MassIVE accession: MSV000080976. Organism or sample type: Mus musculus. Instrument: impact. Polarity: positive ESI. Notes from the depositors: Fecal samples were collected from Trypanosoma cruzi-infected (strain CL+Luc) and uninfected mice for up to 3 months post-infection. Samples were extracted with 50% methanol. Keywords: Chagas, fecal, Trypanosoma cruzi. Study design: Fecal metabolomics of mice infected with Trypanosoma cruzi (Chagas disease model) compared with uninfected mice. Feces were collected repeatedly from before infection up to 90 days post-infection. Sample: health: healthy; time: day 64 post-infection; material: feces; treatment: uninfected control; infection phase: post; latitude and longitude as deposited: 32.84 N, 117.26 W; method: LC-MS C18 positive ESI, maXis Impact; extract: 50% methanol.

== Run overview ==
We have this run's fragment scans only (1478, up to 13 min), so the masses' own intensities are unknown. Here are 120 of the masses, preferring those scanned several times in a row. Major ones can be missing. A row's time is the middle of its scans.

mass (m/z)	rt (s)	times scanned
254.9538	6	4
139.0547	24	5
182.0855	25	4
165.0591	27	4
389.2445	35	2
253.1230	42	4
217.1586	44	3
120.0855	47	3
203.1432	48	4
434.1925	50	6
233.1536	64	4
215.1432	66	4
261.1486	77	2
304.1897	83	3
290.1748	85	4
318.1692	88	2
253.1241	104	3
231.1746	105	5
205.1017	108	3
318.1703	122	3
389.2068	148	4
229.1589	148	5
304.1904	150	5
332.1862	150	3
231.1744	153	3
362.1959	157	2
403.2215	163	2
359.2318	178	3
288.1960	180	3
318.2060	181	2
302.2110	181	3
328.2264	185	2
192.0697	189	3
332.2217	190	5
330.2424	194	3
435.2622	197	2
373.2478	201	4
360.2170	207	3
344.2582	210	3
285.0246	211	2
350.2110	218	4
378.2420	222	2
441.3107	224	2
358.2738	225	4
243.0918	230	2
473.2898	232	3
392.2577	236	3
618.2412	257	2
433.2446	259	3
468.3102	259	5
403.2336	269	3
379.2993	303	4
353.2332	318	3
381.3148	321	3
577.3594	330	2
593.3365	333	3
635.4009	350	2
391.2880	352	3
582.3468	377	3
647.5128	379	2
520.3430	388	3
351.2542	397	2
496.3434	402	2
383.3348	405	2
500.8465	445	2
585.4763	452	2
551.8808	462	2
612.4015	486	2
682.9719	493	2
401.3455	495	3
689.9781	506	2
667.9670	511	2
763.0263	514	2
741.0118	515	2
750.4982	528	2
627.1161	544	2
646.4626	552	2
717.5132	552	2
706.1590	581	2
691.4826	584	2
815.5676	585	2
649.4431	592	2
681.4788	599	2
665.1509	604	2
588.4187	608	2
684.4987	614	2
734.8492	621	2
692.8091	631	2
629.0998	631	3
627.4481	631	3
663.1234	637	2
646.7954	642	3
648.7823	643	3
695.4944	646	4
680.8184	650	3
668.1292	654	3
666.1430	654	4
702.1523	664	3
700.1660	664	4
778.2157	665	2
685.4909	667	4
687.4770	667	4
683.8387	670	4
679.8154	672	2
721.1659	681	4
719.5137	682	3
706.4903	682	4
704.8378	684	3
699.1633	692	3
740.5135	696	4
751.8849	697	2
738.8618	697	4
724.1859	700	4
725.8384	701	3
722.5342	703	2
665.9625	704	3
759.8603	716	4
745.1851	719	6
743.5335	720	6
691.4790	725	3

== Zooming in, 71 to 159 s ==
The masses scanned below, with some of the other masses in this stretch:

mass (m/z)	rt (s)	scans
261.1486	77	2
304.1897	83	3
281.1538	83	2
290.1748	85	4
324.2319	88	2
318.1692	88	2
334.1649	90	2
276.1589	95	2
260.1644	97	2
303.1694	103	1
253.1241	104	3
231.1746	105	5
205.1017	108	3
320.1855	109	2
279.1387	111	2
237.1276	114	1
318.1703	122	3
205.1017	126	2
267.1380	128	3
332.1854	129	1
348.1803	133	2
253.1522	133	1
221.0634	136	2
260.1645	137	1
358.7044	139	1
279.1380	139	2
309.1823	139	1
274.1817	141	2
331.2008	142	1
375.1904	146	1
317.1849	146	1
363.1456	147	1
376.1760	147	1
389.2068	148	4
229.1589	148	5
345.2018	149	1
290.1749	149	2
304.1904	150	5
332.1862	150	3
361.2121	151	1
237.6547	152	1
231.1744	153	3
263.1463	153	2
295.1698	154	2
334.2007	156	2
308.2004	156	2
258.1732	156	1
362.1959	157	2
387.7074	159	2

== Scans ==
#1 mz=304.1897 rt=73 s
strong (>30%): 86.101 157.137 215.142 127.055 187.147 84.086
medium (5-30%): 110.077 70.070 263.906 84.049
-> Tentative composition C13H26N3O5+. A better scan would help confirm this. Some main peaks are unassigned, so the spectrum may be mixed.

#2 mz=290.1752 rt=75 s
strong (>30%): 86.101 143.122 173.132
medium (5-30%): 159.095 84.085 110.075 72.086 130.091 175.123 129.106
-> Tentative composition C12H24N3O5+. A better scan would help confirm this. Some main peaks are unassigned, so the spectrum may be mixed.

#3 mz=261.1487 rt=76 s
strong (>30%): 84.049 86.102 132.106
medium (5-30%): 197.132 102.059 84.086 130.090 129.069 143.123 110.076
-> Neutral losses: CH2O2 + H2O to 197.132, C5H7NO3 to 132.106. Formula: undetermined. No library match.

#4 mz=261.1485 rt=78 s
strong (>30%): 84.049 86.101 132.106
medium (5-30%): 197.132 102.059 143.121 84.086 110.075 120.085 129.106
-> Neutral losses: CH2O2 + H2O to 197.132, C5H7NO3 to 132.106. Formula: undetermined. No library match.

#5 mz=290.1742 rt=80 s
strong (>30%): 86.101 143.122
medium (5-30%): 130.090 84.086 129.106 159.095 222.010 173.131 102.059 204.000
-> Tentative composition C12H24N3O5+. A better scan would help confirm this. Some main peaks are unassigned, so the spectrum may be mixed.

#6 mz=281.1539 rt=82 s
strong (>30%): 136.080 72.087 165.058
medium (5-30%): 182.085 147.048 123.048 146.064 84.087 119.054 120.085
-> Tentative composition C14H21N2O4+. A better scan would help confirm this. Some main peaks are unassigned, so the spectrum may be mixed.

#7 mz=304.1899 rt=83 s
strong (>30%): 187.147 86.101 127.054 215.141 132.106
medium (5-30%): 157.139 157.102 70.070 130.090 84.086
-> Tentative composition C13H26N3O5+. A better scan would help confirm this. Some main peaks are unassigned, so the spectrum may be mixed.

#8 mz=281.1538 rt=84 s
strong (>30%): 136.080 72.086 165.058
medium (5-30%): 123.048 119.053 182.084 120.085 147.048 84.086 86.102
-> Likely formula C14H20N2O4 ([M+H]+, ion C14H21N2O4+). Some main peaks are unassigned, so the spectrum may be mixed.

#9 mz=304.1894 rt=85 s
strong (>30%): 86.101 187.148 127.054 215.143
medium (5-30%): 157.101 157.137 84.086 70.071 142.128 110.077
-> Tentative composition C13H26N3O5+. A better scan would help confirm this. Some main peaks are unassigned, so the spectrum may be mixed.

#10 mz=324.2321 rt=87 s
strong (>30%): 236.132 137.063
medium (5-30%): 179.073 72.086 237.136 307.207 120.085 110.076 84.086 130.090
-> Likely formula C17H29N3O3 ([M+H]+, ion C17H30N3O3+).

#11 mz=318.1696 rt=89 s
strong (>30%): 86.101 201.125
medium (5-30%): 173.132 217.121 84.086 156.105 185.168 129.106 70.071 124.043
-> Formula: undetermined. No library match.

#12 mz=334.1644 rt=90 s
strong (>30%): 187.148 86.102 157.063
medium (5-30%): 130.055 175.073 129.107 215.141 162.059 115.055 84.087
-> Formula: undetermined. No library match.

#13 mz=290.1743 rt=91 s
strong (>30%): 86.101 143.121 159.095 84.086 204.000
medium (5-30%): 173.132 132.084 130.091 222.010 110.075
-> Tentative composition C12H24N3O5+. A better scan would help confirm this. Some main peaks are unassigned, so the spectrum may be mixed.

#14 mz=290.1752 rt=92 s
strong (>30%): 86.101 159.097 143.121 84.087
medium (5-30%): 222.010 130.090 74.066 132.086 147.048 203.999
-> Tentative composition C12H24N3O5+. A better scan would help confirm this. Some main peaks are unassigned, so the spectrum may be mixed.

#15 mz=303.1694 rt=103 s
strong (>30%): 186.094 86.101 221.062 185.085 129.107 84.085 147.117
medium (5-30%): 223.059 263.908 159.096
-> Tentative composition C12H23N4O5+. This spectrum alone may not be enough to confirm it. Some main peaks are unassigned, so the spectrum may be mixed.

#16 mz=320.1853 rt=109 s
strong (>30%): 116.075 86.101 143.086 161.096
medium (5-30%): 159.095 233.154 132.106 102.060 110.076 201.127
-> Formula: undetermined. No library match.

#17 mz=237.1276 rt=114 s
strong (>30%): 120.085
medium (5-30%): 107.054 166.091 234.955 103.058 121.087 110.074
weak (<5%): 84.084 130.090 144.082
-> Tentative formulas, best first: C9H21N2O3S+ 0.24. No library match.

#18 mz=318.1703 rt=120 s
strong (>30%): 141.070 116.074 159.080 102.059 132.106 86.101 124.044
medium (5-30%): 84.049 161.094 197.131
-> Formula: undetermined. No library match.

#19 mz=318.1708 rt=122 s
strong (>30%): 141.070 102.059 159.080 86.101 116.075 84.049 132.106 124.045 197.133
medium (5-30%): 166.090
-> Formula: undetermined. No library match.

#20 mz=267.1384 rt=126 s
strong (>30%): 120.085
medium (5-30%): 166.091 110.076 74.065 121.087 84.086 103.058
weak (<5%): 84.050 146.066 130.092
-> Tentative composition C18H19O2+. This spectrum alone may not be enough to confirm it. Some main peaks are unassigned, so the spectrum may be mixed.

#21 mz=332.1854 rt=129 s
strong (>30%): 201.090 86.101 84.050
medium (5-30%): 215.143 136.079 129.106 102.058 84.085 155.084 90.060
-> Tentative composition C14H26N3O6+. A better scan would help confirm this. Some main peaks are unassigned, so the spectrum may be mixed.

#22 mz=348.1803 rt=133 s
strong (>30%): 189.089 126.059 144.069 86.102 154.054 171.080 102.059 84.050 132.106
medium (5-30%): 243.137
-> Formula: undetermined. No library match.

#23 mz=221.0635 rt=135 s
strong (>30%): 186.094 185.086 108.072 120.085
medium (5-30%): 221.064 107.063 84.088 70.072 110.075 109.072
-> Tentative composition C9H15Cl2N2+. Estimated probability 0.75.
Fragment ions:
- m/z 221.064 C9H15Cl2N2+ (precursor)
- m/z 185.086 C9H14ClN2+ loss of HCl
- m/z 107.063 C5H12Cl+

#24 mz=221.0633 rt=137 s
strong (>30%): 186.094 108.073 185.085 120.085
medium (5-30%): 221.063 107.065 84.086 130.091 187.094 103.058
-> Tentative composition C9H15Cl2N2+. Estimated probability 0.75.
Fragment ions:
- m/z 221.063 C9H15Cl2N2+ (precursor)
- m/z 185.085 C9H14ClN2+ loss of HCl

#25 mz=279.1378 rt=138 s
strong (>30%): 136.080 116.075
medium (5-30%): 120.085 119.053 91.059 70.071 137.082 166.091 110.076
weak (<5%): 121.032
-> Tentative composition C14H19N2O4+. A better scan would help confirm this. Some main peaks are unassigned, so the spectrum may be mixed.

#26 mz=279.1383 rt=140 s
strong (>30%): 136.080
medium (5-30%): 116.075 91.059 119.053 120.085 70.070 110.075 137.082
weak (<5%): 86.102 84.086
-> Tentative formulas, best first: C11H23N2O4S+ 0.11. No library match.

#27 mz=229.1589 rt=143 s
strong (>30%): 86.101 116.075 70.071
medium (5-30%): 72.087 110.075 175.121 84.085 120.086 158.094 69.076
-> Tentative composition C16H21O+. May be an in-source fragment. Some main peaks are unassigned, so the spectrum may be mixed.

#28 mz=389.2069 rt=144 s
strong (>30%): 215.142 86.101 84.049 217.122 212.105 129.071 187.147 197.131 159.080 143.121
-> Likely formula C16H28N4O7 ([M+H]+, ion C16H29N4O7+). A better scan would help confirm this. Estimated probability 0.83.
Fragment ions:
- m/z 217.122 C14H17O2+
- m/z 212.105 C9H14N3O3+
- m/z 197.131 C10H17N2O2+
- m/z 129.071 C10H9+
Structure candidates for C16H28N4O7 [M+H]+, most likely first:
- Gln-Glu-Ile, CCC(C)C(NC(=O)C(CCC(=O)O)NC(=O)C(N)CCC(N)=O)C(=O)O 0.05
- Gln-Glu-Leu, CC(C)CC(NC(=O)C(CCC(=O)O)NC(=O)C(N)CCC(N)=O)C(=O)O 0.04
- Glu-Gln-Leu, CC(C)CC(NC(=O)C(CCC(N)=O)NC(=O)C(N)CCC(=O)O)C(=O)O 0.03
- other 0.88

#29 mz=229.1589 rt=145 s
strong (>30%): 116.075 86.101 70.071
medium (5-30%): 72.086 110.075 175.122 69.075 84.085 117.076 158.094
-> Tentative composition C16H21O+. May be an in-source fragment. Some main peaks are unassigned, so the spectrum may be mixed.

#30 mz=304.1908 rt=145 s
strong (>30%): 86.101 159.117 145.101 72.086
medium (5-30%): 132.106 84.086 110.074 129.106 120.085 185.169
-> Formula: undetermined. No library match.

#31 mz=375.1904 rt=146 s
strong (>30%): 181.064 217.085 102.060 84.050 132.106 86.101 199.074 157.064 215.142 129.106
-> Formula: undetermined. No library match.

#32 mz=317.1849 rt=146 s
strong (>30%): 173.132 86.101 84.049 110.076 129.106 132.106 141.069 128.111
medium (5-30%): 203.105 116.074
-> Formula: undetermined. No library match.

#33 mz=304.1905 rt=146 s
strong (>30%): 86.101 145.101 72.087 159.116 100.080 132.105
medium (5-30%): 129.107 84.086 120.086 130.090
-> Formula: undetermined. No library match.

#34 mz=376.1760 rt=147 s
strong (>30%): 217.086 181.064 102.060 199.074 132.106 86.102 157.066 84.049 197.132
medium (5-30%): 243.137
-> Probably not a sample metabolite as such: calcium adduct ion, CaC14H33O7Na+. Estimated probability 0.61.

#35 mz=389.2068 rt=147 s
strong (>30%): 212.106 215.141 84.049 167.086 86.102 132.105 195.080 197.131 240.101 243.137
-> Likely formula C16H28N4O7 ([M+H]+, ion C16H29N4O7+). A better scan would help confirm this. Estimated probability 0.90.
Fragment ions:
- m/z 240.101 C10H14N3O4+
- m/z 215.141 C10H19N2O3+
- m/z 197.131 C10H17N2O2+
- m/z 167.086 C13H11+
Structure candidates for C16H28N4O7 [M+H]+, most likely first:
- Gln-Glu-Ile, CCC(C)C(NC(=O)C(CCC(=O)O)NC(=O)C(N)CCC(N)=O)C(=O)O 0.05
- Gln-Glu-Leu, CC(C)CC(NC(=O)C(CCC(=O)O)NC(=O)C(N)CCC(N)=O)C(=O)O 0.04
- Glu-Gln-Leu, CC(C)CC(NC(=O)C(CCC(N)=O)NC(=O)C(N)CCC(=O)O)C(=O)O 0.03
- other 0.88

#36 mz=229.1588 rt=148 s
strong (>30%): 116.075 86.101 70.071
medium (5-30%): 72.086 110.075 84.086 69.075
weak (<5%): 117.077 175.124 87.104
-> Tentative composition C16H21O+. May be an in-source fragment. Some main peaks are unassigned, so the spectrum may be mixed.

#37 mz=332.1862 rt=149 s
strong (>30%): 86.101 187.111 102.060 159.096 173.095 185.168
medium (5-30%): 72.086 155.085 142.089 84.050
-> Tentative composition C19H26NO4+. A better scan would help confirm this. Some main peaks are unassigned, so the spectrum may be mixed.

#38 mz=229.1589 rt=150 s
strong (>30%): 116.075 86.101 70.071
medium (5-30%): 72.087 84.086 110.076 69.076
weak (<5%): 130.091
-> Tentative composition C16H21O+. May be an in-source fragment. Some main peaks are unassigned, so the spectrum may be mixed.

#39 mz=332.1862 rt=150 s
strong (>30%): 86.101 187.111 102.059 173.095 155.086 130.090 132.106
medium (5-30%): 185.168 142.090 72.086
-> Tentative composition C19H26NO4+. A better scan would help confirm this. Some main peaks are unassigned, so the spectrum may be mixed.

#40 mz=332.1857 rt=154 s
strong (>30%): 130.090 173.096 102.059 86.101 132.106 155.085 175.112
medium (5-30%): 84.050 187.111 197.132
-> Likely formula C14H25N3O6 ([M+H]+, ion C14H26N3O6+). Some main peaks are unassigned, so the spectrum may be mixed.

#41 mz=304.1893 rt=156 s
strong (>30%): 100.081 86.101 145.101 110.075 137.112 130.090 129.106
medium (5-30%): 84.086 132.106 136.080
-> Tentative composition C13H26N3O5+. Some main peaks are unassigned, so the spectrum may be mixed.

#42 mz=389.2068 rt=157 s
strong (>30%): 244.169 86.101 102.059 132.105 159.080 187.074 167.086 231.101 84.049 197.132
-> Likely formula C16H28N4O7 ([M+H]+, ion C16H29N4O7+). A better scan would help confirm this. Estimated probability 0.82.
Fragment ions:
- m/z 187.074 C7H11N2O4+
- m/z 167.086 C13H11+
Structure candidates for C16H28N4O7 [M+H]+, most likely first:
- Gln-Glu-Ile, CCC(C)C(NC(=O)C(CCC(=O)O)NC(=O)C(N)CCC(N)=O)C(=O)O 0.05
- Gln-Glu-Leu, CC(C)CC(NC(=O)C(CCC(=O)O)NC(=O)C(N)CCC(N)=O)C(=O)O 0.04
- Glu-Gln-Leu, CC(C)CC(NC(=O)C(CCC(N)=O)NC(=O)C(N)CCC(=O)O)C(=O)O 0.03
- other 0.88

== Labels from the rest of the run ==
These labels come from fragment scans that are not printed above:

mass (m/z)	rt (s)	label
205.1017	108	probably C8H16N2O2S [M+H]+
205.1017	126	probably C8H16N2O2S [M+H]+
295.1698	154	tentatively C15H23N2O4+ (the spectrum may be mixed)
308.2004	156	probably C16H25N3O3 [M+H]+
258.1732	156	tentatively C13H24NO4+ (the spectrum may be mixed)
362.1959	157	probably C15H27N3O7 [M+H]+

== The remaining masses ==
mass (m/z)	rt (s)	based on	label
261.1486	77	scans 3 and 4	not assigned
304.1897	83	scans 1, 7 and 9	tentatively C13H26N3O5+ (the spectrum may be mixed)
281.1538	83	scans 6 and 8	probably C14H20N2O4 [M+H]+ (the spectrum may be mixed)
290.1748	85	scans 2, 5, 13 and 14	tentatively C12H24N3O5+ (the spectrum may be mixed)
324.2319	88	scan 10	probably C17H29N3O3 [M+H]+
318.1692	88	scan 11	not assigned
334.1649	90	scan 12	not assigned
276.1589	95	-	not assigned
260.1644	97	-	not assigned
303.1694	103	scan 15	tentatively C12H23N4O5+ (the spectrum may be mixed)
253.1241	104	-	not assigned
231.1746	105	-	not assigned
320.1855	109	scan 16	not assigned
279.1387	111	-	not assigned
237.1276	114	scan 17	not assigned
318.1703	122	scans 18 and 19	not assigned
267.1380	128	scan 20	tentatively C18H19O2+ (the spectrum may be mixed)
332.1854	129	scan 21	tentatively C14H26N3O6+ (the spectrum may be mixed)
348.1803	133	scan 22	not assigned
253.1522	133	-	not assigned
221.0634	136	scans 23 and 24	tentatively C9H15Cl2N2+
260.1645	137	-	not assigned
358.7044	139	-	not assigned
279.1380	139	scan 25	tentatively C14H19N2O4+ (the spectrum may be mixed)
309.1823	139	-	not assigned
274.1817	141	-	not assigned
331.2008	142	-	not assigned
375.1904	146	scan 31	not assigned
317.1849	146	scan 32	not assigned
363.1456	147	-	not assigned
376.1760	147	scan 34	probably a calcium adduct ion
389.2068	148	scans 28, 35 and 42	probably C16H28N4O7 [M+H]+
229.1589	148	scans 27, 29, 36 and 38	tentatively C16H21O+ (the spectrum may be mixed)
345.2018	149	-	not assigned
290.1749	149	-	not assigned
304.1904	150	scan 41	tentatively C13H26N3O5+ (the spectrum may be mixed)
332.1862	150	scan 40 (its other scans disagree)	probably C14H25N3O6 [M+H]+ (the spectrum may be mixed)
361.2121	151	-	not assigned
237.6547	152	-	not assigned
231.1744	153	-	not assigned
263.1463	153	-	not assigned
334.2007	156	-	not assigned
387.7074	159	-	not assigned